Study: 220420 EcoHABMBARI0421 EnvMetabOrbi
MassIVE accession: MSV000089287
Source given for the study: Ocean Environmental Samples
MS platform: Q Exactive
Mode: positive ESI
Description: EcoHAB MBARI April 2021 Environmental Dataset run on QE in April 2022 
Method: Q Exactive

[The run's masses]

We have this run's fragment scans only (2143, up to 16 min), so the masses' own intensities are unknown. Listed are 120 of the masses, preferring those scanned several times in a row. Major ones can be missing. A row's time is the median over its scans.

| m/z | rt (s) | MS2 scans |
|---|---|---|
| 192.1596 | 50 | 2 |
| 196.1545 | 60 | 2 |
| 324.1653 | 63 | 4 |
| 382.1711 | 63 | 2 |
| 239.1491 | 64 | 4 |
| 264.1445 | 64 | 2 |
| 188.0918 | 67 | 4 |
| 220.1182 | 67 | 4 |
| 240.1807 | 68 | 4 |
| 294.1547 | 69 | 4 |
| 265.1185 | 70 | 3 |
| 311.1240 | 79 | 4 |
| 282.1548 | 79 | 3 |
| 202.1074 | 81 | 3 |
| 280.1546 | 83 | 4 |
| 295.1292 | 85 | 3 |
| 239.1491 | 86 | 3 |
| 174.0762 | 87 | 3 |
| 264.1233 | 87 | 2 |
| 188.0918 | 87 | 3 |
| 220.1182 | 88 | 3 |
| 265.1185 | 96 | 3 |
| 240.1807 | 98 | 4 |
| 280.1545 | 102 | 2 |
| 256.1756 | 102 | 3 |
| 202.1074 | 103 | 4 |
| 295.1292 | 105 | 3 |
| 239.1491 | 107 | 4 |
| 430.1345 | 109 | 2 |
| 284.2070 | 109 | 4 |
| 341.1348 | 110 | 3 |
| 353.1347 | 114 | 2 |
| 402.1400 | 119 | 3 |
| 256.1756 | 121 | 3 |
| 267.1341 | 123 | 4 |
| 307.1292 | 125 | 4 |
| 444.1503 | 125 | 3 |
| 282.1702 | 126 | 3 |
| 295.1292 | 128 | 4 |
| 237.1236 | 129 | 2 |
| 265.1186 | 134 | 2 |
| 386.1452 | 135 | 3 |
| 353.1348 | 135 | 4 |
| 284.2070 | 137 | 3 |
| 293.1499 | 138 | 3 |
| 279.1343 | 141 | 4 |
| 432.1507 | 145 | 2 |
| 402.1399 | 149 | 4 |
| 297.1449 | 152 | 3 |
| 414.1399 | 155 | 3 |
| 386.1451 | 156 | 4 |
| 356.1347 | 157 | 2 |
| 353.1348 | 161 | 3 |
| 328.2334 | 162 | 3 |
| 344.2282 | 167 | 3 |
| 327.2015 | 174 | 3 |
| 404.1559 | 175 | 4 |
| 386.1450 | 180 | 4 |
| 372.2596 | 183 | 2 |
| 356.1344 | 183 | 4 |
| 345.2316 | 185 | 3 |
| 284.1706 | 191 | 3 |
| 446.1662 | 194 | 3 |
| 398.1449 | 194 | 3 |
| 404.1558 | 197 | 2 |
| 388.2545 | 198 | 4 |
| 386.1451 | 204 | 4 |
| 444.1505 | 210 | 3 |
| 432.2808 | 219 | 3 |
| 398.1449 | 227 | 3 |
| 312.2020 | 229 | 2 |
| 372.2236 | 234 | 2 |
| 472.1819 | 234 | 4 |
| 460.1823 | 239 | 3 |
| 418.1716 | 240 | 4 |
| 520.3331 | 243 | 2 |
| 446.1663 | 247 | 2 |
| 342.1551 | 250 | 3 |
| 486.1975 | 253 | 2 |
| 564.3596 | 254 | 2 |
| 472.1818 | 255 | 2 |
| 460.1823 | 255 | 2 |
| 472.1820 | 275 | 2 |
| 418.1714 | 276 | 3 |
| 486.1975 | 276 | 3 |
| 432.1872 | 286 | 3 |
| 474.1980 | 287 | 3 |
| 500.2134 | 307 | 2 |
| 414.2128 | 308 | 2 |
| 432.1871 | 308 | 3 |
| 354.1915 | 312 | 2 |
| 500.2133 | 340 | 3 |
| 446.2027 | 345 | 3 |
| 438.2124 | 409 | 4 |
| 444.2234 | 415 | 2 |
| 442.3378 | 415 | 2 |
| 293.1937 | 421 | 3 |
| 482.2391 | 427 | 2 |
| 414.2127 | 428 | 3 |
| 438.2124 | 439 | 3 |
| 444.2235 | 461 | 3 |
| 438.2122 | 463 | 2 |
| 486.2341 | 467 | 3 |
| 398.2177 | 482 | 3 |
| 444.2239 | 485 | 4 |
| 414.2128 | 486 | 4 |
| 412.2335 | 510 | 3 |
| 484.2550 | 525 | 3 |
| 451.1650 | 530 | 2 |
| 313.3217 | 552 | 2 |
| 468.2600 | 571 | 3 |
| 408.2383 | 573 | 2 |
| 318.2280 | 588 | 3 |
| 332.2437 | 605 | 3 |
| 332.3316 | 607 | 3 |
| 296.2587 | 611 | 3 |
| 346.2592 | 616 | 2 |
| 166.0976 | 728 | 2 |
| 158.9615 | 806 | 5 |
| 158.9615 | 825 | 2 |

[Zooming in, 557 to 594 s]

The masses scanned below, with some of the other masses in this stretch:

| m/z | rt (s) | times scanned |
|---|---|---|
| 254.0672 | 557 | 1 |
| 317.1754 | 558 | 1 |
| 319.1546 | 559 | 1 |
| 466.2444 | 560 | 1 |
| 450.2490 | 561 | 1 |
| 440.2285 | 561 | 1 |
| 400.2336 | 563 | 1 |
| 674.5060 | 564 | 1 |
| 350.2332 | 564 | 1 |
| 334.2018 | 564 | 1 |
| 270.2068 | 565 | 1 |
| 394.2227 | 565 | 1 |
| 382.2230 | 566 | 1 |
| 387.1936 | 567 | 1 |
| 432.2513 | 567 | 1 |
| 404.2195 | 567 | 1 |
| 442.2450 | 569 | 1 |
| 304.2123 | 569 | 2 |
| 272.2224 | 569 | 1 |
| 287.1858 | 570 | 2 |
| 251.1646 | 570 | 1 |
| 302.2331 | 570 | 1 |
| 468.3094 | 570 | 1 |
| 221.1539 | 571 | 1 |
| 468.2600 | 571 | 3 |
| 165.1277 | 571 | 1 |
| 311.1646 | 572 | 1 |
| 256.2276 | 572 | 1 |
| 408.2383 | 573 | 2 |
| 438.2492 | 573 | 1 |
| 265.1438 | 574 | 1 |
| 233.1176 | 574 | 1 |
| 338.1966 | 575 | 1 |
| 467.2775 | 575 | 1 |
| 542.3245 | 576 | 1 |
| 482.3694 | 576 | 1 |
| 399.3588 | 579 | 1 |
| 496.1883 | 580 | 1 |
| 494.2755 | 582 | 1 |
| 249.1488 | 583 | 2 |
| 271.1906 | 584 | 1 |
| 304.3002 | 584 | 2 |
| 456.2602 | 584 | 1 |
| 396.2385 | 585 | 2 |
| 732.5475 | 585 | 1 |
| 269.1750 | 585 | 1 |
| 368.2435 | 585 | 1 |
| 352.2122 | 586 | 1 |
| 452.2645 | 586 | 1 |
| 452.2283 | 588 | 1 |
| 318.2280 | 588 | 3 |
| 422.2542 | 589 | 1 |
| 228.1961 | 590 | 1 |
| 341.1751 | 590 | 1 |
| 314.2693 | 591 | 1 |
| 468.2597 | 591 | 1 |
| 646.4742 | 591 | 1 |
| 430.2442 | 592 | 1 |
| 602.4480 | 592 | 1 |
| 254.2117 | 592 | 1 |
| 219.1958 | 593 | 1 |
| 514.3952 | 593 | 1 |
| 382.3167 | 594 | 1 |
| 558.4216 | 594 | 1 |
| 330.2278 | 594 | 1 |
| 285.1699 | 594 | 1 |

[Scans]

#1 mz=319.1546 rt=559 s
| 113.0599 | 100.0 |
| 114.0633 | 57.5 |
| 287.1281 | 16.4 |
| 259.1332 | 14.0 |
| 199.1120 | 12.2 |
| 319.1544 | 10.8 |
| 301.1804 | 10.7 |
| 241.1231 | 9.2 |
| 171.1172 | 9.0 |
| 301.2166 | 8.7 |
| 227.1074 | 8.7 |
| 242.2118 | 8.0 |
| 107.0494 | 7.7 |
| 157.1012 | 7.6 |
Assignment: Tentative composition C18H23O5+. Estimated probability 0.77.
Peaks: 107.0494 = C7H7O+ | 113.0599 = C6H9O2+ | 157.1012 = C12H13+ | 171.1172 = C13H15+ | 199.1120 = C14H15O+ | 227.1074 = C15H15O2+ (C3H8O3 lost) | 241.1231 = C16H17O2+ (C2H6O3 lost) | 259.1332 = C16H19O3+ (C2H4O2 lost) | 287.1281 = C17H19O4+ (CH4O lost) | 319.1544 = C18H23O5+ precursor

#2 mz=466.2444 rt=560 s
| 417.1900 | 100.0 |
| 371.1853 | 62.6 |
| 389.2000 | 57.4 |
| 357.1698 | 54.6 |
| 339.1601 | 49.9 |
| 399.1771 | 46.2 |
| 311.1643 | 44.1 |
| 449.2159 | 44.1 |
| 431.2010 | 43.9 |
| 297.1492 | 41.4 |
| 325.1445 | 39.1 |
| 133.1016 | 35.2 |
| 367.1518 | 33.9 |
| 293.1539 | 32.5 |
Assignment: Composition C24H36NO8+; not identified further. Estimated probability 1.00.
Peaks: 133.1016 = C10H13+ | 339.1601 = C21H23O4+ | 357.1698 = C21H25O5+ | 371.1853 = C22H27O5+

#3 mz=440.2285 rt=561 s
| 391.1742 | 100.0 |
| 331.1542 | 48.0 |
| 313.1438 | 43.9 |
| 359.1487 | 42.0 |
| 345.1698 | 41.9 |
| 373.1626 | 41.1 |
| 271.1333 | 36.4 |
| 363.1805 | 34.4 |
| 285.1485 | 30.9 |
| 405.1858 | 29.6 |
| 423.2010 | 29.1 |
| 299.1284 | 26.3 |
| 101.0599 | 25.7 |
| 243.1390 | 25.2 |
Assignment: Ion C22H34NO8+, likely [M+NH4]+ of C22H30O8; structure open. Estimated probability 0.97.
Peaks: 101.0599 = C5H9O2+ | 243.1390 = C16H19O2+ | 313.1438 = C19H21O4+ | 331.1542 = C19H23O5+ | 345.1698 = C20H25O5+ | 359.1487 = C20H23O6+ | 363.1805 = C20H27O6+ (C2H7NO2 lost) | 423.2010 = C22H31O8+ (NH3 lost)

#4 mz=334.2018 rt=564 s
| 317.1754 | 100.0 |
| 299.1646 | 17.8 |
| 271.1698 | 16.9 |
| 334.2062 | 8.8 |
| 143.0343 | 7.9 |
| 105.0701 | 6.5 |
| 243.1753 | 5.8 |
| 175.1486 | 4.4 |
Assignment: Ion C19H28NO4+, likely [M+NH4]+ of C19H24O4; structure open. Estimated probability 0.98.
Peaks: 105.0701 = C8H9+ | 143.0343 = C6H7O4+ | 175.1486 = C13H19+ | 243.1753 = C17H23O+ (C2H5NO3 lost) | 271.1698 = C18H23O2+ (CH5NO2 lost) | 299.1646 = C19H23O3+ (H2O + NH3 lost) | 317.1754 = C19H25O4+ (NH3 lost)

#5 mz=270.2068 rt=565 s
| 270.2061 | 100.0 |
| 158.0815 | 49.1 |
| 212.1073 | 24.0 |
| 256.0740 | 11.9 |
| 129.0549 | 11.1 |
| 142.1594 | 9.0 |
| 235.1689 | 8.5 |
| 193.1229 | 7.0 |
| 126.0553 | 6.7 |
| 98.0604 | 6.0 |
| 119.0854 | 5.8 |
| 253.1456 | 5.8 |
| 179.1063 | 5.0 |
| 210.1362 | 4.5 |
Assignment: Ion C15H28NO3+, likely [M+H]+ of C15H27NO3; structure open. A better scan would help confirm this. Estimated probability 0.73.
Peaks: 98.0604 = C5H8NO+ | 119.0854 = C9H11+ | 126.0553 = C6H8NO2+ | 129.0549 = C6H9O3+ | 142.1594 = C9H20N+ | 158.0815 = C7H12NO3+ | 193.1229 = C12H17O2+ | 235.1689 = C15H23O2+ (H2O + NH3 lost) | 270.2061 = C15H28NO3+ precursor

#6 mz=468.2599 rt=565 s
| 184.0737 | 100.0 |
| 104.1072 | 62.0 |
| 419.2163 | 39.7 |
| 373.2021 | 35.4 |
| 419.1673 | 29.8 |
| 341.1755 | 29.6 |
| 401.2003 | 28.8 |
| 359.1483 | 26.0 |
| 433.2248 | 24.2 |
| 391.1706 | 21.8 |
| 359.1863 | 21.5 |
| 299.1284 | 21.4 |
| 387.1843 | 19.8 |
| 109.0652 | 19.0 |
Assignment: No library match. Formula: undetermined. By mass alone: 109.0652 C7H9O+, 104.1072 C5H14NO+.

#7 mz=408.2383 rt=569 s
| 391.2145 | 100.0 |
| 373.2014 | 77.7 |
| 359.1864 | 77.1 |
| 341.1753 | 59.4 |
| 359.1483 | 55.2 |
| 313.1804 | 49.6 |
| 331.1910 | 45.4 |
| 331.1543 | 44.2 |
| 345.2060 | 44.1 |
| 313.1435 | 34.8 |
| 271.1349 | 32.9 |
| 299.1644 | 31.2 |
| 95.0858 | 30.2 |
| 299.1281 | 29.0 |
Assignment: Composition C22H34NO6+; not identified further. Estimated probability 1.00.
Peaks: 95.0858 = C7H11+ | 299.1644 = C19H23O3+ | 313.1435 = C19H21O4+ | 313.1804 = C20H25O3+ | 331.1543 = C19H23O5+ | 331.1910 = C20H27O4+ (C2H7NO2 lost) | 341.1753 = C21H25O4+ | 345.2060 = C21H29O4+ (CH5NO2 lost) | 359.1864 = C21H27O5+ | 373.2014 = C22H29O5+ (H2O + NH3 lost)

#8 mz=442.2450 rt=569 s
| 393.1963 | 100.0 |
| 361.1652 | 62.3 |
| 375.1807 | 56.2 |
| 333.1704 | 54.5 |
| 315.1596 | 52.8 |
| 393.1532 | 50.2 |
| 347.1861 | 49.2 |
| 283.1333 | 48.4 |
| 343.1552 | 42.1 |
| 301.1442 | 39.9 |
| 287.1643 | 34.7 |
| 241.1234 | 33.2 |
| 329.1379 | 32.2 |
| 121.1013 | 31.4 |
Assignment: Ion C22H36NO8+, likely [M+NH4]+ of C22H32O8; structure open. Estimated probability 0.95.
Peaks: 121.1013 = C9H13+ | 241.1234 = C16H17O2+ | 315.1596 = C19H23O4+ | 329.1379 = C19H21O5+ | 333.1704 = C19H25O5+ | 343.1552 = C20H23O5+ | 347.1861 = C20H27O5+ | 361.1652 = C20H25O6+ | 375.1807 = C21H27O6+

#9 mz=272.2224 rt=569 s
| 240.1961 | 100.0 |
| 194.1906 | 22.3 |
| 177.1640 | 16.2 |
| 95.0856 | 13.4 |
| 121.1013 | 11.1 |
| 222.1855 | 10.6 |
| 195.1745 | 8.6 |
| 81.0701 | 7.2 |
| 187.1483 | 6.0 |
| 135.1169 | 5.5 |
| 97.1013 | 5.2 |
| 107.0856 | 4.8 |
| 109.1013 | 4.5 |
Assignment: Composition C15H30NO3+; not identified further. Estimated probability 1.00.
Peaks: 81.0701 = C6H9+ | 95.0856 = C7H11+ | 97.1013 = C7H13+ | 107.0856 = C8H11+ | 109.1013 = C8H13+ | 121.1013 = C9H13+ | 135.1169 = C10H15+ | 177.1640 = C13H21+ | 187.1483 = C14H19+ | 194.1906 = C13H24N+ (C2H6O3 lost) | 195.1745 = C13H23O+ (C2H7NO2 lost) | 222.1855 = C14H24NO+ | 240.1961 = C14H26NO2+ (CH4O lost)

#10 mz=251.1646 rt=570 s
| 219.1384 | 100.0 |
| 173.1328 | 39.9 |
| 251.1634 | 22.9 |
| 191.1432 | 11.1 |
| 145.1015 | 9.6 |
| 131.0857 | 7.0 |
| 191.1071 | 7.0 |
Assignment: Ion C15H23O3+, likely [M+H]+ of C15H22O3; structure open. Estimated probability 0.94.
Chance of each structure for C15H22O3 [M+H]+: C=C1C2CCC(C)(C)C1CCC(=O)C2C(=O)OC: 6% | 3-(2-adamantyl)-2-(methoxymethyl)prop-2-enoic acid, COCC(=CC1C2CC3CC(C2)CC1C3)C(=O)O: 4% | something else: 90%
Peaks: 131.0857 = C10H11+ | 145.1015 = C11H13+ | 173.1328 = C13H17+ (C2H6O3 lost) | 191.1071 = C12H15O2+ (C3H8O lost) | 191.1432 = C13H19O+ (C2H4O2 lost) | 219.1384 = C14H19O2+ (CH4O lost) | 251.1634 = C15H23O3+ precursor

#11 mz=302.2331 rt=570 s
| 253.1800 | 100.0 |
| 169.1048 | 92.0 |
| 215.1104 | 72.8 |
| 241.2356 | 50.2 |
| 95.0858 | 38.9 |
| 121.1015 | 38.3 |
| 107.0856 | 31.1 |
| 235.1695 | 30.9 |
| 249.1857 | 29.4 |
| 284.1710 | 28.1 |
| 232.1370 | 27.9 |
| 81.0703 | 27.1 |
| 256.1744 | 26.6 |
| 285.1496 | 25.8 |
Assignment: Ion C16H32NO4+, likely [M+NH4]+ of C16H28O4; structure open. Estimated probability 0.94.
Peaks: 81.0703 = C6H9+ | 95.0858 = C7H11+ | 107.0856 = C8H11+ | 121.1015 = C9H13+ | 235.1695 = C15H23O2+ | 249.1857 = C16H25O2+ (2 H2O + NH3 lost) | 253.1800 = C15H25O3+

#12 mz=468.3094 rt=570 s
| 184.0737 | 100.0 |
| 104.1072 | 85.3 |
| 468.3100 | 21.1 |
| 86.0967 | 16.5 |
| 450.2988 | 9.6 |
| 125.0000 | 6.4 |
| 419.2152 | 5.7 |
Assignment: Level 3: LPC 14:0 | C22H46NO7P | [M+H]+. The spectrum gives chain length, not branching or attachment site.
Peaks: 86.0967 = C5H12N+ | 104.1072 = C5H14NO+ | 125.0000 = C2H6O4P+ | 184.0737 = C5H15NO4P+ | 450.2988 = C22H45NO6P+ (H2O lost) | 468.3100 = C22H47NO7P+ precursor

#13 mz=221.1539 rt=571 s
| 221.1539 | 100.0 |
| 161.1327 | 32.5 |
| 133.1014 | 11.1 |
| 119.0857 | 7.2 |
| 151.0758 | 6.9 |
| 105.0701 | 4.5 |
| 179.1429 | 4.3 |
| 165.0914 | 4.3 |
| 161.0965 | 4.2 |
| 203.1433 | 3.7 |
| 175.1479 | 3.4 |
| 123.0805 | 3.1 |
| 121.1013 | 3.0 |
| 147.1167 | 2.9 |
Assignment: Composition C14H21O2+; not identified further. Estimated probability 1.00.
Peaks: 105.0701 = C8H9+ | 119.0857 = C9H11+ | 121.1013 = C9H13+ | 123.0805 = C8H11O+ (C6H10O lost) | 133.1014 = C10H13+ (C4H8O2 lost) | 147.1167 = C11H15+ (C3H6O2 lost) | 151.0758 = C9H11O2+ (C5H10 lost) | 161.0965 = C11H13O+ (C3H8O lost) | 161.1327 = C12H17+ (C2H4O2 lost) | 165.0914 = C10H13O2+ (C4H8 lost) | 175.1479 = C13H19+ (CH2O2 lost) | 179.1429 = C12H19O+ (C2H2O lost) | 203.1433 = C14H19O+ (H2O lost) | 221.1539 = C14H21O2+ precursor

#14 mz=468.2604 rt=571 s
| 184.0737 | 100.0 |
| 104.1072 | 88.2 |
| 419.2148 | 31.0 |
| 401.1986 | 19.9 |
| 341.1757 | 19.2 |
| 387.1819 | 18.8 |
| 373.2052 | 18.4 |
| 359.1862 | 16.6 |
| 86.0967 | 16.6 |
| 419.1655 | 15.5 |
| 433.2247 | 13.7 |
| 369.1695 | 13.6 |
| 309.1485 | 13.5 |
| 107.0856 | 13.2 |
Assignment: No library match. Formula: undetermined. Precursor loses H2O + NH3 to 433.2247. By mass alone: 107.0856 C8H11+, 104.1072 C5H14NO+, 86.0967 C5H12N+.

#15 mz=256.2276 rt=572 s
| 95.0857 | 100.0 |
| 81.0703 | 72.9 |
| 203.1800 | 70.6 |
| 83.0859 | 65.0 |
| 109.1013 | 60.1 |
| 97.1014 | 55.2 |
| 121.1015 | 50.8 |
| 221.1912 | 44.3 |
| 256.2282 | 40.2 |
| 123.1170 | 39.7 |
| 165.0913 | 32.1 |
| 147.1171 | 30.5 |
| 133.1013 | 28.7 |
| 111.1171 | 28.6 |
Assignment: Composition C15H30NO2+; not identified further. Estimated probability 0.99.
Peaks: 81.0703 = C6H9+ | 83.0859 = C6H11+ | 95.0857 = C7H11+ | 97.1014 = C7H13+ | 109.1013 = C8H13+ | 111.1171 = C8H15+ | 121.1015 = C9H13+ | 123.1170 = C9H15+ | 133.1013 = C10H13+ | 203.1800 = C15H23+ (2 H2O + NH3 lost) | 221.1912 = C15H25O+ (H2O + NH3 lost) | 256.2282 = C15H30NO2+ precursor

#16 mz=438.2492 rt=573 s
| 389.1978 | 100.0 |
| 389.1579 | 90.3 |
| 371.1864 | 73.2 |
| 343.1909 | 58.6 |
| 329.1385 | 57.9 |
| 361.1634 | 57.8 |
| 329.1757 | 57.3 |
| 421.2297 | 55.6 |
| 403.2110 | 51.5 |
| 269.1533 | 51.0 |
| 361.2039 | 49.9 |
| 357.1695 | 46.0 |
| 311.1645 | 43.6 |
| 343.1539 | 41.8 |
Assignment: Ion C23H36NO7+, likely [M+NH4]+ of C23H32O7; structure open. Estimated probability 0.96.
Peaks: 311.1645 = C20H23O3+ | 329.1757 = C20H25O4+ | 343.1539 = C20H23O5+ | 343.1909 = C21H27O4+ | 357.1695 = C21H25O5+ | 371.1864 = C22H27O5+ | 403.2110 = C23H31O6+ (H2O + NH3 lost)

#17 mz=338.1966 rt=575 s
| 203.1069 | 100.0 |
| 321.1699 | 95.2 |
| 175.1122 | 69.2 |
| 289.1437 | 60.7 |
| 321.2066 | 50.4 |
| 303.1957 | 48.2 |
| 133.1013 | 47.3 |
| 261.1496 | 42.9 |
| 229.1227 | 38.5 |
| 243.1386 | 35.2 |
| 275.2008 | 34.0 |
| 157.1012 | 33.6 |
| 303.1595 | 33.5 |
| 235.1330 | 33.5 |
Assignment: Ion C18H28NO5+, likely [M+NH4]+ of C18H24O5; structure open. Estimated probability 0.92.
Peaks: 133.1013 = C10H13+ | 157.1012 = C12H13+ | 175.1122 = C12H15O+ | 203.1069 = C13H15O2+ | 229.1227 = C15H17O2+ | 235.1330 = C14H19O3+ | 243.1386 = C16H19O2+ | 261.1496 = C16H21O3+ (C2H7NO2 lost) | 289.1437 = C17H21O4+ | 303.1595 = C18H23O4+ (H2O + NH3 lost) | 321.1699 = C18H25O5+ (NH3 lost)

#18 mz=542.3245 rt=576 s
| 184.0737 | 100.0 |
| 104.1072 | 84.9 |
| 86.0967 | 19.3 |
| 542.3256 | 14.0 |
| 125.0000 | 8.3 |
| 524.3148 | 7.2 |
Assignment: LPC 20:5, C28H48NO7P, [M+H]+; lysophosphatidylcholine by its class-specific fragments.
Peaks: 86.0967 = C5H12N+ | 104.1072 = C5H14NO+ | 125.0000 = C2H6O4P+ | 184.0737 = C5H15NO4P+ | 524.3148 = C28H47NO6P+ (H2O lost) | 542.3256 = C28H49NO7P+ precursor

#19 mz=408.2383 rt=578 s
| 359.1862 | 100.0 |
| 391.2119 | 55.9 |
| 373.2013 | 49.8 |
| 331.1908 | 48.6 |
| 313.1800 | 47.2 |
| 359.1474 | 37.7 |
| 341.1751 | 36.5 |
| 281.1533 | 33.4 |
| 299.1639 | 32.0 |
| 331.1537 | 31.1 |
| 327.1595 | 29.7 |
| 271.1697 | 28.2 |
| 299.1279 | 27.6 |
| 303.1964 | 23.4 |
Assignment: Ion C22H34NO6+, likely [M+NH4]+ of C22H30O6; structure open. Estimated probability 0.97.
Peaks: 271.1697 = C18H23O2+ | 281.1533 = C19H21O2+ | 299.1639 = C19H23O3+ | 303.1964 = C19H27O3+ | 313.1800 = C20H25O3+ | 327.1595 = C20H23O4+ | 331.1537 = C19H23O5+ | 331.1908 = C20H27O4+ (C2H7NO2 lost) | 341.1751 = C21H25O4+ | 359.1862 = C21H27O5+ | 373.2013 = C22H29O5+ (H2O + NH3 lost) | 391.2119 = C22H31O6+ (NH3 lost)

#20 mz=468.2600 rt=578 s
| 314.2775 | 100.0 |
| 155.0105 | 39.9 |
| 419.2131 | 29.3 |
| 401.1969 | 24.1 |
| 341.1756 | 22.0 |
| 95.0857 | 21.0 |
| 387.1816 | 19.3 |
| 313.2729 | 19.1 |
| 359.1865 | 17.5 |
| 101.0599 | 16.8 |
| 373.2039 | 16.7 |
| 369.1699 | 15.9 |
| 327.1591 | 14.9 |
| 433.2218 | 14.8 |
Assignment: Ion C24H38NO8+, likely [M+NH4]+ of C24H34O8; structure open. Estimated probability 0.96.
Peaks: 95.0857 = C7H11+ | 101.0599 = C5H9O2+ | 341.1756 = C21H25O4+ | 359.1865 = C21H27O5+ | 369.1699 = C22H25O5+ | 387.1816 = C22H27O6+ | 401.1969 = C23H29O6+ | 433.2218 = C24H33O7+ (H2O + NH3 lost)

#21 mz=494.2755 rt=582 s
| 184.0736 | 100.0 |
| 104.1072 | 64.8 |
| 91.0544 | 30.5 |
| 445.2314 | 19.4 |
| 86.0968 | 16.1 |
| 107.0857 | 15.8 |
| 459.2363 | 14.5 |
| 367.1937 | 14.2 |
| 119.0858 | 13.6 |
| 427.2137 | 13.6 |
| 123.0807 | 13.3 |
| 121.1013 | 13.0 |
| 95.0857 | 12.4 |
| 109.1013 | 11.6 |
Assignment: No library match. Candidate ion formulas, none certain: C26H40NO8+, score 0.69. Under C26H40NO8+: fragment formulas: 123.0807 C8H11O+, 121.1013 C9H13+, 119.0858 C9H11+, 109.1013 C8H13+, 107.0857 C8H11+, 95.0857 C7H11+, 91.0544 C7H7+.

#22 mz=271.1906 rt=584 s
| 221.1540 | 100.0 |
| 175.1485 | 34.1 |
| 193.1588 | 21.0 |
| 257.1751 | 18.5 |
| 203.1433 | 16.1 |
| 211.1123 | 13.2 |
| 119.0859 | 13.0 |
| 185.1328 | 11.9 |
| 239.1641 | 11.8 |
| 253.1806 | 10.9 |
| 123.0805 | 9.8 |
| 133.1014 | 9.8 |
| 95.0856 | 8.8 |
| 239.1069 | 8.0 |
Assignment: Tentatively the lipid FA 14:2;O2 methyl ester (C15H26O4, [M+H]+). Estimated probability 0.52.
Peaks: 95.0856 = C7H11+ | 119.0859 = C9H11+ | 123.0805 = C8H11O+ | 133.1014 = C10H13+ | 175.1485 = C13H19+ | 185.1328 = C14H17+ | 193.1588 = C13H21O+ (C2H6O3 lost) | 203.1433 = C14H19O+ | 221.1540 = C14H21O2+ | 239.1641 = C14H23O3+ (CH4O lost) | 253.1806 = C15H25O3+ (H2O lost) | 257.1751 = C14H25O4+ (CH2 lost)

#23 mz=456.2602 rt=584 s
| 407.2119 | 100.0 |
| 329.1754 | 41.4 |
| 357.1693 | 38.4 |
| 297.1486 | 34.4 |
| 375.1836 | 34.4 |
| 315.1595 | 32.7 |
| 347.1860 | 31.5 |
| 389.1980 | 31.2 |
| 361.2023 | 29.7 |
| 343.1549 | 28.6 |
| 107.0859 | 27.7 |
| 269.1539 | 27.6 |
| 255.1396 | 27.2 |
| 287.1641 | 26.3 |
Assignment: Ion C23H38NO8+, likely [M+NH4]+ of C23H34O8; structure open. Estimated probability 0.98.
Peaks: 107.0859 = C8H11+ | 329.1754 = C20H25O4+ | 343.1549 = C20H23O5+ | 347.1860 = C20H27O5+ | 357.1693 = C21H25O5+ | 361.2023 = C21H29O5+

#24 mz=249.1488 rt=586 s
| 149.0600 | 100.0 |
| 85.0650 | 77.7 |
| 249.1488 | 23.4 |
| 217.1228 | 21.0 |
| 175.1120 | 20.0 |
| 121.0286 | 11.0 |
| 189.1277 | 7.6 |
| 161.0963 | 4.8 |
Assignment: Composition C15H21O3+; not identified further. Estimated probability 1.00.
Peaks: 85.0650 = C5H9O+ | 121.0286 = C7H5O2+ | 149.0600 = C9H9O2+ | 161.0963 = C11H13O+ (C4H8O2 lost) | 175.1120 = C12H15O+ (C3H6O2 lost) | 189.1277 = C13H17O+ (C2H4O2 lost) | 217.1228 = C14H17O2+ (CH4O lost) | 249.1488 = C15H21O3+ precursor

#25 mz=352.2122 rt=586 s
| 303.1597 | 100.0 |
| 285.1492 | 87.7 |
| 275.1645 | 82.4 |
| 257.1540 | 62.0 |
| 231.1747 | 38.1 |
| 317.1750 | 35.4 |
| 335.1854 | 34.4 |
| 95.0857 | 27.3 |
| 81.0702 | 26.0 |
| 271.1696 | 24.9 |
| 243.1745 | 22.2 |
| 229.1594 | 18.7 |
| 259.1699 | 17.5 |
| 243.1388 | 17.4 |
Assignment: Ion C19H30NO5+, likely [M+NH4]+ of C19H26O5; structure open. Estimated probability 0.99.
Peaks: 81.0702 = C6H9+ | 95.0857 = C7H11+ | 229.1594 = C16H21O+ | 231.1747 = C16H23O+ | 243.1388 = C16H19O2+ | 243.1745 = C17H23O+ | 257.1540 = C17H21O2+ | 259.1699 = C17H23O2+ (C2H7NO3 lost) | 271.1696 = C18H23O2+ | 275.1645 = C17H23O3+ (C2H7NO2 lost) | 285.1492 = C18H21O3+ | 303.1597 = C18H23O4+ | 317.1750 = C19H25O4+ (H2O + NH3 lost) | 335.1854 = C19H27O5+ (NH3 lost)

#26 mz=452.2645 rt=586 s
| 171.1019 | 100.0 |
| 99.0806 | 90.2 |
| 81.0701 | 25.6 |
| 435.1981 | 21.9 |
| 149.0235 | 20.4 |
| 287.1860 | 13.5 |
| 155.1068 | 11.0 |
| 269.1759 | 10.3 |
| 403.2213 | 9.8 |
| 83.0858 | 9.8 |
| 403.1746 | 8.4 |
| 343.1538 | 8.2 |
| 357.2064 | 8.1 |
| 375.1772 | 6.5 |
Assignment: Tentative composition C24H38NO7+. Estimated probability 0.54.
Peaks: 81.0701 = C6H9+ | 83.0858 = C6H11+ | 99.0806 = C6H11O+ | 149.0235 = C8H5O3+ | 155.1068 = C9H15O2+ | 171.1019 = C9H15O3+ | 269.1759 = C15H25O4+ | 287.1860 = C15H27O5+ | 357.2064 = C22H29O4+

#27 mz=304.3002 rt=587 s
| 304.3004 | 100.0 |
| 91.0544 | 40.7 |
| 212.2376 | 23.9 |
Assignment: Benzododecinium, CCCCCCCCCCCC[N+](C)(C)Cc1ccccc1 or a close isomer (C21H38N, [M]+). Estimated probability 0.96. Class: Benzene and substituted derivatives.
Peaks: 91.0544 = C7H7+ | 212.2376 = C14H30N+ (C7H8 lost) | 304.3004 = C21H38N+ precursor

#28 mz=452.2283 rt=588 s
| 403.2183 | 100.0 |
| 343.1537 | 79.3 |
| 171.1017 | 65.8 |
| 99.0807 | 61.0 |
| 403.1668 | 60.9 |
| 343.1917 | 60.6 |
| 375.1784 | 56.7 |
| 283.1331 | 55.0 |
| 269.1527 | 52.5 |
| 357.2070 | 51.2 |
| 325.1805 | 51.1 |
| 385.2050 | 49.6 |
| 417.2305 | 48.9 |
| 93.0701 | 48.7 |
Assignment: Tentative composition C23H34NO8+. Estimated probability 0.80.
Peaks: 93.0701 = C7H9+ | 99.0807 = C6H11O+ | 171.1017 = C9H15O3+ | 325.1805 = C21H25O3+ | 343.1537 = C20H23O5+ | 343.1917 = C21H27O4+ | 357.2070 = C22H29O4+ (CH5NO4 lost)

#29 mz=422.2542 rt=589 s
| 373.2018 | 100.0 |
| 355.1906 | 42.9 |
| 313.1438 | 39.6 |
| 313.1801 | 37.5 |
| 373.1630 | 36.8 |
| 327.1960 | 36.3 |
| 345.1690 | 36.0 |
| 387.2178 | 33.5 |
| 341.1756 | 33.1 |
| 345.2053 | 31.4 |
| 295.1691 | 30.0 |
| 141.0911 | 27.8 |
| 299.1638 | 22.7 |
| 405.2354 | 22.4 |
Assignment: Ion C23H36NO6+, likely [M+NH4]+ of C23H32O6; structure open. Estimated probability 0.95.
Peaks: 141.0911 = C8H13O2+ | 295.1691 = C20H23O2+ | 313.1801 = C20H25O3+ | 327.1960 = C21H27O3+ | 341.1756 = C21H25O4+ | 355.1906 = C22H27O4+ | 373.2018 = C22H29O5+ | 387.2178 = C23H31O5+ (H2O + NH3 lost)

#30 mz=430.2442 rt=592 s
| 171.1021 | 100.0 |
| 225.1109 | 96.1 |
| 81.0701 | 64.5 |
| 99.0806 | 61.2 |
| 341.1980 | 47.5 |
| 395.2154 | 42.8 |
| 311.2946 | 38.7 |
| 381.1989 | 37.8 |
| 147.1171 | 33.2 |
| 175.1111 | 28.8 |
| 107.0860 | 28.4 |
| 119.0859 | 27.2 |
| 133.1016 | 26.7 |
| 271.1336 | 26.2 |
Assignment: Ion C21H36NO8+, likely [M+NH4]+ of C21H32O8; structure open. Estimated probability 0.71.
Peaks: 81.0701 = C6H9+ | 99.0806 = C6H11O+ | 107.0860 = C8H11+ | 119.0859 = C9H11+ | 133.1016 = C10H13+ | 147.1171 = C11H15+ | 171.1021 = C9H15O3+ | 175.1111 = C12H15O+

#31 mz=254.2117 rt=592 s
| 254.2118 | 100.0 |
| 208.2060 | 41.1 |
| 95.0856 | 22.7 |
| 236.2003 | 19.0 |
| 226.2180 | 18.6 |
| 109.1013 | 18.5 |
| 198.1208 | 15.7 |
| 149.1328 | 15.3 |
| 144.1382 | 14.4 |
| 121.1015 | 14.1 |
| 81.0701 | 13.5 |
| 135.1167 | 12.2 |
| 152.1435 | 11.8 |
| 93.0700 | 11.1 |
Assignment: Composition C15H28NO2+; not identified further. Estimated probability 0.98.
Peaks: 81.0701 = C6H9+ | 93.0700 = C7H9+ | 95.0856 = C7H11+ | 109.1013 = C8H13+ | 121.1015 = C9H13+ | 135.1167 = C10H15+ | 144.1382 = C8H18NO+ | 149.1328 = C11H17+ | 152.1435 = C10H18N+ | 208.2060 = C14H26N+ (CH2O2 lost) | 254.2118 = C15H28NO2+ precursor

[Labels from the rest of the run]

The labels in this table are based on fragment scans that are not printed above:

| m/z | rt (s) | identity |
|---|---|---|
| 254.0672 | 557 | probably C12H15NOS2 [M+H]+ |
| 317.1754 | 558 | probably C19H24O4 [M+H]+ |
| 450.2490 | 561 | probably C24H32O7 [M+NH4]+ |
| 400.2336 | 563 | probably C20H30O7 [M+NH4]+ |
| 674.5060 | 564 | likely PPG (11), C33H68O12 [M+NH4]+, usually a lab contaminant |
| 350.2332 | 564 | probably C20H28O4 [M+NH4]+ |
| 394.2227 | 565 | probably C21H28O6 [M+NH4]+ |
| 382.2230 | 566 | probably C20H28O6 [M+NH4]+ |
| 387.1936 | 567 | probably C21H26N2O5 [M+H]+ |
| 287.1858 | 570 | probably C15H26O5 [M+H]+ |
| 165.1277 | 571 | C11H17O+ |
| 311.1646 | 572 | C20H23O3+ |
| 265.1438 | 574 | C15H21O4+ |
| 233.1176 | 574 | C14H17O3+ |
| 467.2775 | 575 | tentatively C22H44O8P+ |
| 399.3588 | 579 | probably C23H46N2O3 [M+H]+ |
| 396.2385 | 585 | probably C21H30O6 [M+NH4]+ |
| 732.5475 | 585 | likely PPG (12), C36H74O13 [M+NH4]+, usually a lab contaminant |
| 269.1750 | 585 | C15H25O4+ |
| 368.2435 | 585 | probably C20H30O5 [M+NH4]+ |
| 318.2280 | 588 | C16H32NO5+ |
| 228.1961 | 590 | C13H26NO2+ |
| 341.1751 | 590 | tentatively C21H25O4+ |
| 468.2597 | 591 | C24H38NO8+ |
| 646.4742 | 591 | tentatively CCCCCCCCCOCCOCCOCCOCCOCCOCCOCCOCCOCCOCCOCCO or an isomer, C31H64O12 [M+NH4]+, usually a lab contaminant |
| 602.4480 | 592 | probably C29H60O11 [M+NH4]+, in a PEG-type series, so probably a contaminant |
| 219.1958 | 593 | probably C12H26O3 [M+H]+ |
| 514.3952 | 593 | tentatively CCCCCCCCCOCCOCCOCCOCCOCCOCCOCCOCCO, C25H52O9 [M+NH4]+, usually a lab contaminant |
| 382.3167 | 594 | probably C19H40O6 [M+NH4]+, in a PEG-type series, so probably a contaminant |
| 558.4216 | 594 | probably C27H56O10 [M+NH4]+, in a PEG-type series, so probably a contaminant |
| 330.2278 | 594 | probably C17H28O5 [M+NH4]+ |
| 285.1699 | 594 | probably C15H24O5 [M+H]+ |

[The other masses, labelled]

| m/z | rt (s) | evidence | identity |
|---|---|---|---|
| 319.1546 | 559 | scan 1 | tentatively C18H23O5+ |
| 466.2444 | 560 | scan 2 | C24H36NO8+ |
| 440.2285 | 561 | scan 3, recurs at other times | probably C22H30O8 [M+NH4]+ (perhaps background, or a peak's tail) |
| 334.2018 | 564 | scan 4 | probably C19H24O4 [M+NH4]+ |
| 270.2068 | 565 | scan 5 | probably C15H27NO3 [M+H]+ |
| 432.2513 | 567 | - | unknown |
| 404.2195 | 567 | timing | probably [M+NH4]+ of the molecule that gives 387.1936 (C21H26N2O5) |
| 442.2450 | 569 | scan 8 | probably C22H32O8 [M+NH4]+ |
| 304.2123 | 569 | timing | probably [M+NH4]+ of the molecule that gives 287.1858 (C15H26O5) |
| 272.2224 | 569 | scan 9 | C15H30NO3+ |
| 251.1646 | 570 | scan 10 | probably C15H22O3 [M+H]+ |
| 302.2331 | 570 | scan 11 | probably C16H28O4 [M+NH4]+ |
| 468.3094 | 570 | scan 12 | LPC 14:0, C22H46NO7P [M+H]+ |
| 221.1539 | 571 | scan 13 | C14H21O2+ |
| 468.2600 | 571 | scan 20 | probably C24H34O8 [M+NH4]+ |
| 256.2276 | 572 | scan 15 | C15H30NO2+ |
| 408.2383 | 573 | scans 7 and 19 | probably C22H30O6 [M+NH4]+ |
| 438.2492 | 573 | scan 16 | probably C23H32O7 [M+NH4]+ |
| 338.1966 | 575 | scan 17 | probably C18H24O5 [M+NH4]+ |
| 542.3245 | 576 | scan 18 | LPC 20:5, C28H48NO7P [M+H]+ |
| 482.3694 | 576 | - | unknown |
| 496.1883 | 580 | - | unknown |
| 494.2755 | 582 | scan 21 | unknown |
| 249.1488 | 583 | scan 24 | C15H21O3+ |
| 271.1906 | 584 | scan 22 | tentatively FA 14:2;O2 methyl ester, C15H26O4 [M+H]+ |
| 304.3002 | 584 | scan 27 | Benzododecinium or an isomer, C21H38N [M]+, usually a lab contaminant |
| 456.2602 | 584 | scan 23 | probably C23H34O8 [M+NH4]+ |
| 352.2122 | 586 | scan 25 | probably C19H26O5 [M+NH4]+ |
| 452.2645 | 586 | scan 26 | tentatively C24H38NO7+ |
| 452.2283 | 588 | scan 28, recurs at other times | tentatively C23H34NO8+ (perhaps background, or a peak's tail) |
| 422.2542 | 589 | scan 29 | probably C23H32O6 [M+NH4]+ |
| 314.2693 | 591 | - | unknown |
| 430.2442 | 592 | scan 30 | probably C21H32O8 [M+NH4]+ |
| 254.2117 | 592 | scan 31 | C15H28NO2+ |

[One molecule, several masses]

- At 567 s, 2 masses probably come from one molecule, C21H26N2O5: 387.1936 [M+H]+ and 404.2195 [M+NH4]+.
- At 570 s, 2 masses probably come from one molecule, C15H26O5: 287.1858 [M+H]+ and 304.2123 [M+NH4]+.